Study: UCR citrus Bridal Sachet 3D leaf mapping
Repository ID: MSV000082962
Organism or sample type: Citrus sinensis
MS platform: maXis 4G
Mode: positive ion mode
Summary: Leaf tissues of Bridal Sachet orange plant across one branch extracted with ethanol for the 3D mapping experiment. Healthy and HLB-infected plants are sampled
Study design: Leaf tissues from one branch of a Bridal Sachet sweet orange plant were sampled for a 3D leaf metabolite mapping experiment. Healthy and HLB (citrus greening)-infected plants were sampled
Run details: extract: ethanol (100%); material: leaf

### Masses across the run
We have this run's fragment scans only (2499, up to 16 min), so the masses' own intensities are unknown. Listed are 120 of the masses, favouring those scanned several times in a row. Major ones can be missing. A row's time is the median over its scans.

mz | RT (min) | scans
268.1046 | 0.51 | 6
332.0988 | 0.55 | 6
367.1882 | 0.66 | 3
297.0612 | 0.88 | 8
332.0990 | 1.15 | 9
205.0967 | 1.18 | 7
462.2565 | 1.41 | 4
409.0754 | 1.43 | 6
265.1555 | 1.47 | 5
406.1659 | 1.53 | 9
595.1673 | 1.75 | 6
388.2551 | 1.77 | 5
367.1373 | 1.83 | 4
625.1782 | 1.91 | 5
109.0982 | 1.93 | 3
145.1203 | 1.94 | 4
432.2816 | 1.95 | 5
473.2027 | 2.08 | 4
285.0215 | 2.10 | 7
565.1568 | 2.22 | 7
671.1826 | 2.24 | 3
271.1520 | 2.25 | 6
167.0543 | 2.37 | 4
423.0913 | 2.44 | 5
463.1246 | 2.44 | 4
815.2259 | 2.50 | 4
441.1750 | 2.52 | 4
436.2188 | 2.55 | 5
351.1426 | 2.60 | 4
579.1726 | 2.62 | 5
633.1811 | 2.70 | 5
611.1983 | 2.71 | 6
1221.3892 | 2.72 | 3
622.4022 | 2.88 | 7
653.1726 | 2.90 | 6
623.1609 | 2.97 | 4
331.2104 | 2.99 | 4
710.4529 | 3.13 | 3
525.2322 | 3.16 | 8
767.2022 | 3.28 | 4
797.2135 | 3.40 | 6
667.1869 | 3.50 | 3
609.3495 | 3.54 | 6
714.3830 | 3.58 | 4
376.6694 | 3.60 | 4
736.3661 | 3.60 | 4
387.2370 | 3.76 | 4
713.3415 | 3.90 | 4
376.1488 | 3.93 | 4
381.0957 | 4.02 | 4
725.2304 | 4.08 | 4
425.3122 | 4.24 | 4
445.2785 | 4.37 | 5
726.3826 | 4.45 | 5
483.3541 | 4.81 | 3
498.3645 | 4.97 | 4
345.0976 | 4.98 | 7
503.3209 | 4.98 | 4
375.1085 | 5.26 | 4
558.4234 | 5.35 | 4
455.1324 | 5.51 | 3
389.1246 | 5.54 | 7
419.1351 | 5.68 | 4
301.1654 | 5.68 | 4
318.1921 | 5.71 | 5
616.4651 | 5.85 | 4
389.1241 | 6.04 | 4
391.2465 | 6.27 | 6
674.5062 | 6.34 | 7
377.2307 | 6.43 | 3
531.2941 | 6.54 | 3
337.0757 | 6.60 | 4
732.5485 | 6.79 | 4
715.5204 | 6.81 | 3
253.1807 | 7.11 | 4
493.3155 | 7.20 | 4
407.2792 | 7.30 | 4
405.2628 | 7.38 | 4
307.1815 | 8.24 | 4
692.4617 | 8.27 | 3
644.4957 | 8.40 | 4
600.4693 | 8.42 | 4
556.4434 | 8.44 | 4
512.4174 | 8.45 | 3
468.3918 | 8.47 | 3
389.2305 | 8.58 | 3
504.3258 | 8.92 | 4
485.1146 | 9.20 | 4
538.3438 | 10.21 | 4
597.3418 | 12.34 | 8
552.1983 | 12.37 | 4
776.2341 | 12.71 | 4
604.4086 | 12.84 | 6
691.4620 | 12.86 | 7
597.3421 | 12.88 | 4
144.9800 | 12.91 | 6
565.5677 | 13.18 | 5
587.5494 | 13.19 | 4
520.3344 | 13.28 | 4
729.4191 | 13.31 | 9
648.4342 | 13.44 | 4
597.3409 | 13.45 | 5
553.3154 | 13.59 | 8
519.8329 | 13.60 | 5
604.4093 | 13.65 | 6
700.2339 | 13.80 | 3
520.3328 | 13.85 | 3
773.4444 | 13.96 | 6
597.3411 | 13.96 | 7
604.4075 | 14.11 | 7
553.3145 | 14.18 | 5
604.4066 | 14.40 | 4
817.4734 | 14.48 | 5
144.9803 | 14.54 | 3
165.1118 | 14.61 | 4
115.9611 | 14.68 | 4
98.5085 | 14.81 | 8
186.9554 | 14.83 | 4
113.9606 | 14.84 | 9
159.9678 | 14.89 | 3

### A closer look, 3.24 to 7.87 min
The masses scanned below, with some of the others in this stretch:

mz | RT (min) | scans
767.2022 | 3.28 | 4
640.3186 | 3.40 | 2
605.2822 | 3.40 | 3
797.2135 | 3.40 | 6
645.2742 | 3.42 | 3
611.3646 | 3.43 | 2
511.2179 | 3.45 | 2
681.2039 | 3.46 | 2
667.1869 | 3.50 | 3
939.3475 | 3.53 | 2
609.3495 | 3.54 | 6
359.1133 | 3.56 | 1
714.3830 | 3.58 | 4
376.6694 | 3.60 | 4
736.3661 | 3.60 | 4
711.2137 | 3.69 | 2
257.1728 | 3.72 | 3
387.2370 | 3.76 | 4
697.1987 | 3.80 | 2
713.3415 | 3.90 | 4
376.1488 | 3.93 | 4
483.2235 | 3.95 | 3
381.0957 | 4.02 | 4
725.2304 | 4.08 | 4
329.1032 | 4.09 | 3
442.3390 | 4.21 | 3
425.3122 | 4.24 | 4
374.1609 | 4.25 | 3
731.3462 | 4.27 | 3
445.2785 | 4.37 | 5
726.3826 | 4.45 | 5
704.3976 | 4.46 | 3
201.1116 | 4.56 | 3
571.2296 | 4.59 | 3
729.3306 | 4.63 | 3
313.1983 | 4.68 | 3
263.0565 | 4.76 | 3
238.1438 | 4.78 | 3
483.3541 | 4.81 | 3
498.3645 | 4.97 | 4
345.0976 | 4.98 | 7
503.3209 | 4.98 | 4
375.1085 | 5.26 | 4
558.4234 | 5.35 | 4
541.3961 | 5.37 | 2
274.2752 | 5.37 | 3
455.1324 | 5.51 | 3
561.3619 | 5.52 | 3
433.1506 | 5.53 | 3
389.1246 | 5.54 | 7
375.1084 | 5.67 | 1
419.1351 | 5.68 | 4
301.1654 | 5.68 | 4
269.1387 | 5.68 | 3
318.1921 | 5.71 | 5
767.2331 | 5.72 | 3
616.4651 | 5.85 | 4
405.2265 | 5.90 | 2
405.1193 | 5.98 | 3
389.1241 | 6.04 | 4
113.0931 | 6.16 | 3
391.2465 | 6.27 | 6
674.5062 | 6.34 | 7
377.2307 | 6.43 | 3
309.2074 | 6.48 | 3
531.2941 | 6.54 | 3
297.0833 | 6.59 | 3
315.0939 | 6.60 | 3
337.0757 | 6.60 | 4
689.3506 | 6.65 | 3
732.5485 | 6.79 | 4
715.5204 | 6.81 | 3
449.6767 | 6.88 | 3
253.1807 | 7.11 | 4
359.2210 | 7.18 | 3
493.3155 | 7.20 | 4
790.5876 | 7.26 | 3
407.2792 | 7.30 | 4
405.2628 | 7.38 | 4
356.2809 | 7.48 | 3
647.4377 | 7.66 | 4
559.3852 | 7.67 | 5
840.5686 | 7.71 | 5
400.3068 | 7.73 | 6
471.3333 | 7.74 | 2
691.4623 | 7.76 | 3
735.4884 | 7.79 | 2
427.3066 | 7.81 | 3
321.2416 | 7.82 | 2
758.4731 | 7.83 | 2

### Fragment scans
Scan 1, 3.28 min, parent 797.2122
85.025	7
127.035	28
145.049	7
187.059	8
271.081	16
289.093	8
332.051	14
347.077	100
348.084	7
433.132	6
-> Ion C35H41O21+, likely [M+H]+ of C35H40O21; structure open.
Annotated peaks: m/z 433.132 C18H25O12+; m/z 347.077 C17H15O8+; m/z 289.093 C12H17O8+; m/z 271.081 C12H15O7+; m/z 187.059 C8H11O5+; m/z 145.049 C6H9O4+

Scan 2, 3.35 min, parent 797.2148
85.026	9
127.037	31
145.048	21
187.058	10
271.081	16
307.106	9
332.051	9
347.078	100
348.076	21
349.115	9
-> Ion C35H41O21+, likely [M+H]+ of C35H40O21; structure open.
Annotated peaks: m/z 271.081 C12H15O7+; m/z 187.058 C8H11O5+; m/z 145.048 C6H9O4+

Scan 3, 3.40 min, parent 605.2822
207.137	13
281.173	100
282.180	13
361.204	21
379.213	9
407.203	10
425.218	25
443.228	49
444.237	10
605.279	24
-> Neutral losses: C6H10O5 to 443.228, C6H12O6 to 425.218, C12H20O10 to 281.173.

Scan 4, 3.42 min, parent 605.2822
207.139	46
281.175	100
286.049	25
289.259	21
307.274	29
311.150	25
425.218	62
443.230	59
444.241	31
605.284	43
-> Neutral losses: C6H10O5 to 443.230, C6H12O6 to 425.218, C12H20O10 to 281.175.

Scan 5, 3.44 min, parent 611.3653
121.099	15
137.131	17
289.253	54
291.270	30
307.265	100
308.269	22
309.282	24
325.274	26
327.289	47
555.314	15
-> No confident match or formula.

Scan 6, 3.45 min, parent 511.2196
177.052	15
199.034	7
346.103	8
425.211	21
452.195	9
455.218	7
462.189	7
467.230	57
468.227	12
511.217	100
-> Tentative composition C23H36NaO11+. This scan alone may not settle the call.

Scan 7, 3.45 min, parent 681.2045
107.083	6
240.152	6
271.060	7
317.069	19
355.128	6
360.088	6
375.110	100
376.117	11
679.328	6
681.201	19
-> Tentative composition C31H37O17+.
Annotated peaks: m/z 681.201 precursor; m/z 375.110 C12H23O13+; m/z 355.128 C24H19O3+; m/z 317.069 C9H17O12+; m/z 271.060 C15H11O5+

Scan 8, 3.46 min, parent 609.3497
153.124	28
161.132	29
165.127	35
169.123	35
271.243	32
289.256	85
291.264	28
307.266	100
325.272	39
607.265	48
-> Low-mass fragments fit 169.123 C10H17O2+.

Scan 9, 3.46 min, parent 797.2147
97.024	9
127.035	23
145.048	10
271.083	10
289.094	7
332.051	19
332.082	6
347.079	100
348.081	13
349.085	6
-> Ion C35H41O21+, likely [M+H]+ of C35H40O21; structure open.
Annotated peaks: m/z 347.079 C10H19O13+; m/z 289.094 C12H17O8+; m/z 271.083 C12H15O7+; m/z 145.048 C6H9O4+

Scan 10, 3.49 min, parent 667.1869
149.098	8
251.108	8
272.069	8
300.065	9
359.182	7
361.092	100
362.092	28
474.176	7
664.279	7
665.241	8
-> Tentative composition C30H35O17+. Class: Flavonoids.
Annotated peaks: m/z 361.092 C18H17O8+; m/z 359.182 C21H27O5+
Candidates for C30H34O17 [M+H]+, with the chance of each: Sudachiin C, COc1cc(-c2cc(=O)c3c(O)c(OC)c(OC4OC(COC(=O)CC(C)(O)COC=O)C(O)C(O)C4O)c(OC)c3o2)ccc1O: 0.14; Sudachiin B, COc1cc(-c2cc(=O)c3c(O)c(OC)c(O)c(OC)c3o2)ccc1OC1OC(COC(=O)CC(C)(O)COC=O)C(O)C(O)C1O: 0.07; COc1cc(-c2cc(=O)c3c(O)c(OC)c(OC4OC(COC(=O)CC(C)(O)CC(=O)O)C(O)C(O)C4O)c(OC)c3o2)ccc1O: 0.07; COc1cc(-c2cc(=O)c3c(O)c(OC)c(OC(=O)CC(C)(O)CC(=O)O)c(OC)c3o2)ccc1OC1OC(CO)C(O)C(O)C1O: 0.05; something else: 0.67

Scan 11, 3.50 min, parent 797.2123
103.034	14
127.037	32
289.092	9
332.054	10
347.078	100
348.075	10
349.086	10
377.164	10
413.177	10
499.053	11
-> Tentative composition C35H41O21+.
Annotated peaks: m/z 377.164 C13H29O12+; m/z 349.086 C24H13O3+; m/z 289.092 C12H17O8+; m/z 127.037 C6H7O3+

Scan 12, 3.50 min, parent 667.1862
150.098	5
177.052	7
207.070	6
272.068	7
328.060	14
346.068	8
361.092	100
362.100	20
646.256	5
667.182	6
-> Composition C30H35O17+; not identified further.
Annotated peaks: m/z 667.182 precursor; m/z 361.092 C18H17O8+; m/z 177.052 C10H9O3+

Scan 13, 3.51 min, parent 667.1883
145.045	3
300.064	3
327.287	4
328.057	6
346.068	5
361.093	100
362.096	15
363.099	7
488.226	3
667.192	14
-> Ion C30H35O17+, likely [M+H]+ of C30H34O17; structure open. Class: Flavonoids.
Candidates for C30H34O17 [M+H]+, with the chance of each: COc1cc(-c2cc(=O)c3c(O)c(OC)c(OC4OC(COC(=O)CC(C)(O)CC(=O)O)C(O)C(O)C4O)c(OC)c3o2)ccc1O: 0.13; COc1cc(-c2cc(=O)c3c(O)c(OC)c(O)c(OC)c3o2)ccc1OC1OC(COC(=O)CC(C)(O)CC(=O)O)C(O)C(O)C1O: 0.09; COc1cc(-c2cc(=O)c3c(O)c(OC)c(OC4OC(COC(=O)CC(C)(O)CC(=O)O)C(O)C(O)C4O)cc3o2)cc(OC)c1O (in silico): 0.07; something else: 0.71

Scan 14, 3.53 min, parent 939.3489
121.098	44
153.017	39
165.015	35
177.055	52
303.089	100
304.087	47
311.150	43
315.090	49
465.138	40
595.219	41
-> Ion C44H59O22+, likely [M+H]+ of C44H58O22; structure open.
Annotated peaks: m/z 465.138 C22H25O11+; m/z 315.090 C10H19O11+; m/z 311.150 C16H23O6+; m/z 303.089 C9H19O11+; m/z 177.055 C10H9O3+; m/z 153.017 C7H5O4+

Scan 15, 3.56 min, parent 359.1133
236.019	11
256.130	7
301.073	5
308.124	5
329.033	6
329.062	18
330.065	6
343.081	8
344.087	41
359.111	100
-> Ion C19H19O7+, likely [M+H]+ of C19H18O7; structure open. Class: Flavonoids.
Annotated peaks: m/z 359.111 precursor; m/z 343.081 C18H15O7+ loss of CH4; m/z 329.062 C17H13O7+ loss of C2H6

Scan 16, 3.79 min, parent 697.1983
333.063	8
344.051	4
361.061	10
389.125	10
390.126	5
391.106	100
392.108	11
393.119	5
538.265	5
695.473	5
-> Ion C31H37O18+, likely [M+H]+ of C31H36O18; structure open.
Annotated peaks: m/z 391.106 C12H23O14+; m/z 333.063 C9H17O13+
Candidates for C31H36O18 [M+H]+, with the chance of each: COc1cc(-c2oc3c(OC)c(O)c(OC)c(OC)c3c(=O)c2OC2OC(COC(=O)CC(C)(O)CC(=O)O)C(O)C(O)C2O)ccc1O: 0.26; something else: 0.74

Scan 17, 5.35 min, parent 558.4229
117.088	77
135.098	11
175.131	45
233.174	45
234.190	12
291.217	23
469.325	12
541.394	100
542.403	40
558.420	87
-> Composition C27H60NO10+; not identified further. Another ion of the same compound would help confirm this.
Annotated peaks: m/z 558.420 precursor; m/z 541.394 C27H57O10+ loss of NH3; m/z 291.217 C15H31O5+; m/z 233.174 C12H25O4+; m/z 175.131 C9H19O3+

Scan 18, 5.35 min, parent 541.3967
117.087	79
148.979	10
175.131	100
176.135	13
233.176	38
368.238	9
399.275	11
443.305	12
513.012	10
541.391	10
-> Likely PPG (9), CC(O)COC(C)COC(C)COC(C)COC(C)COC(C)COC(C)COC(C)COC(C)CO (C27H56O10, [M+H]+).

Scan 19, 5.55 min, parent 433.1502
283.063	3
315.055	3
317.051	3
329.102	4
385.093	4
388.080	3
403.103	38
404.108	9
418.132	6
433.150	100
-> Ion C22H25O9+, likely [M+H]+ of C22H24O9; structure open. Class: Flavonoids.
Annotated peaks: m/z 433.150 precursor; m/z 403.103 C20H19O9+ loss of C2H6; m/z 385.093 C20H17O8+; m/z 329.102 C18H17O6+
Candidates for C22H24O9 [M+H]+, with the chance of each: Agecorynin C, COc1cc(OC)c(-c2cc(=O)c3c(OC)c(OC)c(OC)c(OC)c3o2)cc1OC: 0.12; something else: 0.88

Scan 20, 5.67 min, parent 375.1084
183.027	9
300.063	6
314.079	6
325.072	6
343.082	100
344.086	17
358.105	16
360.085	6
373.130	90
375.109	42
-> Ion C19H19O8+, likely [M+H]+ of C19H18O8; structure open. Class: Flavonoids.
Annotated peaks: m/z 375.109 precursor; m/z 343.082 C18H15O7+ loss of CH4O; m/z 325.072 C18H13O6+; m/z 183.027 C8H7O5+

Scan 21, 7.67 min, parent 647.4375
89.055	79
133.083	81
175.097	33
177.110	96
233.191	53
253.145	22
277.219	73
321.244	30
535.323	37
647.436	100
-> Tentative composition C34H63O11+.

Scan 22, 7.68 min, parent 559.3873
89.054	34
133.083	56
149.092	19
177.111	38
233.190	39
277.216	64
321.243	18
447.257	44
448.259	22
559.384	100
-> Tentative composition C30H55O9+. This scan alone may not settle the call.
Annotated peaks: m/z 559.384 precursor; m/z 447.257 C22H39O9+; m/z 321.243 C20H33O3+; m/z 277.216 C18H29O2+; m/z 233.190 C16H25O+; m/z 177.111 C8H17O4+
Candidates for C30H54O9 [M+H]+, with the chance of each: Anapoe-X-114, CC(C)(C)CC(C)(C)c1ccc(OCCOCCOCCOCCOCCOCCOCCOCCO)cc1: 0.13; CCCCCCCCc1ccc(OCCOCCOCCOCCOCCOCCOCCOCCO)cc1: 0.08; CC(C)CCCCCOCCOCCOCCOCCOCCOCCOCCOCCOc1ccccc1: 0.04; something else: 0.75

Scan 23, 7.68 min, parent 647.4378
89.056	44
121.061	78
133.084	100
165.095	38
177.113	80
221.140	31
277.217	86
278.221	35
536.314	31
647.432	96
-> Composition C34H63O11+; not identified further. This scan alone may not settle the call. Some main peaks are unassigned, so the spectrum may be mixed.

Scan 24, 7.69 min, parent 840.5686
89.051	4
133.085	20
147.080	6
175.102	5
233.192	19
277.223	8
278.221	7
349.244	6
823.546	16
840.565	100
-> Composition C42H82NO15+; not identified further. This scan alone may not settle the call.
Annotated peaks: m/z 840.565 precursor; m/z 823.546 C42H79O15+ loss of NH3; m/z 147.080 C10H11O+; m/z 133.085 C6H13O3+

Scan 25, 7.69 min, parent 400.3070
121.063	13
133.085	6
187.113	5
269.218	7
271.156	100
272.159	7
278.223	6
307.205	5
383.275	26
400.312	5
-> Tentative composition C22H42NO5+.
Annotated peaks: m/z 383.275 C22H39O5+ loss of NH3; m/z 271.156 C14H23O5+; m/z 121.063 C8H9O+
Candidates for C22H38O5 [M+NH4]+, with the chance of each: Unoprostone, CCCCCCCC(=O)CCC1C(O)CC(O)C1CC=CCCCC(=O)O: 0.26; something else: 0.74

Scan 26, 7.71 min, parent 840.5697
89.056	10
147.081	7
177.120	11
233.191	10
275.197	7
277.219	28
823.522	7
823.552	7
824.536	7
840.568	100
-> Composition C42H82NO15+; not identified further. This scan alone may not settle the call.

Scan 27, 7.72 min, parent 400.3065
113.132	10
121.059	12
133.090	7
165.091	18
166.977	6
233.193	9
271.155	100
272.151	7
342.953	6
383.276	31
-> Tentative composition C22H42NO5+.
Annotated peaks: m/z 383.276 C22H39O5+ loss of NH3; m/z 272.151 C13H22NO5+; m/z 271.155 C14H23O5+; m/z 165.091 C10H13O2+; m/z 113.132 C8H17+
Candidates for C22H38O5 [M+NH4]+, with the chance of each: Unoprostone, CCCCCCCC(=O)CCC1C(O)CC(O)C1CC=CCCCC(=O)O: 0.35; something else: 0.65

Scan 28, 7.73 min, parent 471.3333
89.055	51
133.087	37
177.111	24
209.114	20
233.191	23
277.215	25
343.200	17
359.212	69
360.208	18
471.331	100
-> Tentative composition C26H47O7+. This scan alone may not settle the call. Some main peaks are unassigned, so the spectrum may be mixed.

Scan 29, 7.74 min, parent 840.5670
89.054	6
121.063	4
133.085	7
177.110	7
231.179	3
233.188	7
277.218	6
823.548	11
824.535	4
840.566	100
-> Composition C42H82NO15+; not identified further. This scan alone may not settle the call.
Annotated peaks: m/z 840.566 precursor; m/z 824.535 C41H78NO15+ loss of CH4; m/z 277.218 C18H29O2+; m/z 233.188 C16H25O+; m/z 177.110 C8H17O4+; m/z 133.085 C6H13O3+; m/z 121.063 C8H9O+

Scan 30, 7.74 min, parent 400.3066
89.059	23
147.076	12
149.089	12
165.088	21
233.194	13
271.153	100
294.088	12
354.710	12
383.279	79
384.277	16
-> Tentative composition C22H42NO5+. This scan alone may not settle the call.
Annotated peaks: m/z 383.279 C22H39O5+ loss of NH3; m/z 271.153 C14H23O5+

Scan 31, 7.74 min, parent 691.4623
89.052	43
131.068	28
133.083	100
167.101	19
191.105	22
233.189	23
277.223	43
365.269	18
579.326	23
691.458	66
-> Tentative composition C36H67O12+. This scan alone may not settle the call. Some main peaks are unassigned, so the spectrum may be mixed.

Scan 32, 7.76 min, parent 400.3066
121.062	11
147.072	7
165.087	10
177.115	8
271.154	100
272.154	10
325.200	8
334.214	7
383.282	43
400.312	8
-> Tentative composition C22H42NO5+.
Annotated peaks: m/z 271.154 C14H23O5+
Candidates for C22H38O5 [M+NH4]+, with the chance of each: Unoprostone, CCCCCCCC(=O)CCC1C(O)CC(O)C1CC=CCCCC(=O)O: 0.26; something else: 0.74

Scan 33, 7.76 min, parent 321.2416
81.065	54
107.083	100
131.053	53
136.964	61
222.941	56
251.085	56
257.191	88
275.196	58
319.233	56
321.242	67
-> Composition C20H33O3+; not identified further. This scan alone may not settle the call. Some main peaks are unassigned, so the spectrum may be mixed.

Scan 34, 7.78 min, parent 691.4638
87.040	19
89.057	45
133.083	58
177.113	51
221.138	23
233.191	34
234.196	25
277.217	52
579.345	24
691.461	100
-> Tentative composition C36H67O12+. This scan alone may not settle the call.

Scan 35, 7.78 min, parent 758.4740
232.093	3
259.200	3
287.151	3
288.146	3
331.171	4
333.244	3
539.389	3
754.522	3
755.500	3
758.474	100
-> Tentatively the lipid PE 38:8;O (C43H70NO9P, [M+H-H2O]+).
Annotated peaks: m/z 758.474 precursor; m/z 232.093 C6H19NO6P+

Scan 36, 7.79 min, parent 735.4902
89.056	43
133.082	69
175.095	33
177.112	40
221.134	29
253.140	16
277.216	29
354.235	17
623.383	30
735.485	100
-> Tentative composition C38H71O13+. This scan alone may not settle the call.

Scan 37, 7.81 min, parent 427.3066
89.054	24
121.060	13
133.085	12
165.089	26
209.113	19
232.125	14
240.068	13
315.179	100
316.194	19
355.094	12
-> Composition C24H43O6+; not identified further. This scan alone may not settle the call. Some main peaks are unassigned, so the spectrum may be mixed.

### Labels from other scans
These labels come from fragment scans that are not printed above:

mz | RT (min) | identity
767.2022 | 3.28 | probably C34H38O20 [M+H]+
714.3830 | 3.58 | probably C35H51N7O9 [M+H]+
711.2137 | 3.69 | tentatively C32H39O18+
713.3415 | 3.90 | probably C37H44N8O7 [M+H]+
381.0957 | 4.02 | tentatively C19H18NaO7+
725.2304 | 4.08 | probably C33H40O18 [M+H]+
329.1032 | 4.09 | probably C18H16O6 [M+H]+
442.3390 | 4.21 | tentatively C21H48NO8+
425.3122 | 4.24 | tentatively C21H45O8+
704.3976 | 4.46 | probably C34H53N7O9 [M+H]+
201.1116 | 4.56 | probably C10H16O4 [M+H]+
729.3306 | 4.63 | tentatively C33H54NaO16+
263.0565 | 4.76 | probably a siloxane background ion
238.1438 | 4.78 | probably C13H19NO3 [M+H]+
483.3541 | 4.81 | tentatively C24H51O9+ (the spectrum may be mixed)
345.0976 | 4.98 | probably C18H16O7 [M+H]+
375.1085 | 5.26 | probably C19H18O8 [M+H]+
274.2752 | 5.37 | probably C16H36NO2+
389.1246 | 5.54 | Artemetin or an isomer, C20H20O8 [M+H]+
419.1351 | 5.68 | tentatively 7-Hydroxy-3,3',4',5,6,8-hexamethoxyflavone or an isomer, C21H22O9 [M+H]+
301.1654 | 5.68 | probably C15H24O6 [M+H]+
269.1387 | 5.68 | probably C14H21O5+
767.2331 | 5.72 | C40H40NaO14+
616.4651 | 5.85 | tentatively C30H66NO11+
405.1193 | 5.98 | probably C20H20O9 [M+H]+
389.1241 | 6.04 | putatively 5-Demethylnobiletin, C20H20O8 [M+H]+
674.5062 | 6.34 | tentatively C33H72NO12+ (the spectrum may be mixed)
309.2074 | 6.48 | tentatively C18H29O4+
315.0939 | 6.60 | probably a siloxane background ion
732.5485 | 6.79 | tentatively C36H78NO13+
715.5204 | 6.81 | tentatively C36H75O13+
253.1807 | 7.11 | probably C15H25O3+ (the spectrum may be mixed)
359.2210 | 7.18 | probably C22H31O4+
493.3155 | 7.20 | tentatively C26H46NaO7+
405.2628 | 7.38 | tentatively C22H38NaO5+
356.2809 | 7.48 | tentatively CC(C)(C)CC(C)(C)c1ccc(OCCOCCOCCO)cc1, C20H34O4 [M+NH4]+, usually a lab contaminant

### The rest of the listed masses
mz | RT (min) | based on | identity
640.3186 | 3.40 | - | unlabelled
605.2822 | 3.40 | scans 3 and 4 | unlabelled
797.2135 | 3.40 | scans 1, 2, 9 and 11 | probably C35H40O21 [M+H]+
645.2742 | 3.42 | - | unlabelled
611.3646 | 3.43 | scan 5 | unlabelled
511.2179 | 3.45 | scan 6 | tentatively C23H36NaO11+
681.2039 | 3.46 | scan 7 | tentatively C31H37O17+
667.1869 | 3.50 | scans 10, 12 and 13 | probably C30H34O17 [M+H]+
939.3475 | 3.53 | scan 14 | probably C44H58O22 [M+H]+
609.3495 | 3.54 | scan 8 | unlabelled
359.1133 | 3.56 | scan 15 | probably C19H18O7 [M+H]+
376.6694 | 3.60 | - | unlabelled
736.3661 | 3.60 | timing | probably [M+Na]+ of the molecule that gives 714.3830 (C35H51N7O9)
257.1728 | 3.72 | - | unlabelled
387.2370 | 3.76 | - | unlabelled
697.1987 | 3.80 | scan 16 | probably C31H36O18 [M+H]+
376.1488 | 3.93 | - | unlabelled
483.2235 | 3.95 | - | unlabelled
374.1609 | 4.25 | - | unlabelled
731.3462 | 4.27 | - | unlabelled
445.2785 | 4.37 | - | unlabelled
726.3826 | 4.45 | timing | probably [M+Na]+ of the molecule that gives 704.3976 (C34H53N7O9)
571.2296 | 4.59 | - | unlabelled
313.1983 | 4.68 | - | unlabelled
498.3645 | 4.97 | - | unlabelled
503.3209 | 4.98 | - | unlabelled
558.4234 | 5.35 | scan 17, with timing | probably [M+NH4]+ of the molecule that gives 541.3961 (likely PPG (9)), usually a lab contaminant
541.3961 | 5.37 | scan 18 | likely PPG (9), C27H56O10 [M+H]+, usually a lab contaminant
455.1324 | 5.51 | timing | probably [M+Na]+ of the molecule that gives 433.1506 (C22H24O9)
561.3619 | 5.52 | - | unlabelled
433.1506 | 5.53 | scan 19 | probably C22H24O9 [M+H]+
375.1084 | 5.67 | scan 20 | probably C19H18O8 [M+H]+
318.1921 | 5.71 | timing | probably [M+NH4]+ of the molecule that gives 301.1654 (C15H24O6)
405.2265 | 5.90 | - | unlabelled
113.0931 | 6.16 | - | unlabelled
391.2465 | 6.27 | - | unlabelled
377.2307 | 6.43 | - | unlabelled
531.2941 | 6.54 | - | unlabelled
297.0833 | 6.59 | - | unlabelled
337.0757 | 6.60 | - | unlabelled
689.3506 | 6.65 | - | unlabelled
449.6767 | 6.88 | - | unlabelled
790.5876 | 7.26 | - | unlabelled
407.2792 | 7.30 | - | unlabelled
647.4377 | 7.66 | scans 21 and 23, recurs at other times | tentatively C34H63O11+ (perhaps background, or a peak's tail)
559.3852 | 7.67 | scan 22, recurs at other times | tentatively C30H55O9+ (perhaps background, or a peak's tail)
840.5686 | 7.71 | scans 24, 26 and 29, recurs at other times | probably C42H82NO15+ (perhaps background, or a peak's tail)
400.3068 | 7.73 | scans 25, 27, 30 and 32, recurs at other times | tentatively C22H42NO5+ (perhaps background, or a peak's tail)
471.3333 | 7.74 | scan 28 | tentatively C26H47O7+ (the spectrum may be mixed)
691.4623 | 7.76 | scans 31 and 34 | tentatively C36H67O12+ (the spectrum may be mixed)
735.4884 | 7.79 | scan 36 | tentatively C38H71O13+
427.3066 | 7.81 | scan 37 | probably C24H43O6+ (the spectrum may be mixed)
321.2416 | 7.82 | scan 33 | probably C20H33O3+ (the spectrum may be mixed)
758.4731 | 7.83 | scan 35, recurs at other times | tentatively PE 38:8;O, C43H70NO9P [M+H-H2O]+ (perhaps background, or a peak's tail)

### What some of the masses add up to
- At 3.58 min, 2 masses probably come from one molecule, C35H51N7O9: 714.3830 [M+H]+ and 736.3661 [M+Na]+.
- At 4.46 min, 2 masses probably come from one molecule, C34H53N7O9: 704.3976 [M+H]+ and 726.3826 [M+Na]+.
- At 5.37 min, 2 masses probably come from one molecule, likely PPG (9) (C27H56O10), usually a lab contaminant: 541.3961 [M+H]+ and 558.4234 [M+NH4]+.
- At 5.53 min, 2 masses probably come from one molecule, C22H24O9: 433.1506 [M+H]+ and 455.1324 [M+Na]+.
- At 5.68 min, 2 masses probably come from one molecule, C15H24O6: 301.1654 [M+H]+ and 318.1921 [M+NH4]+.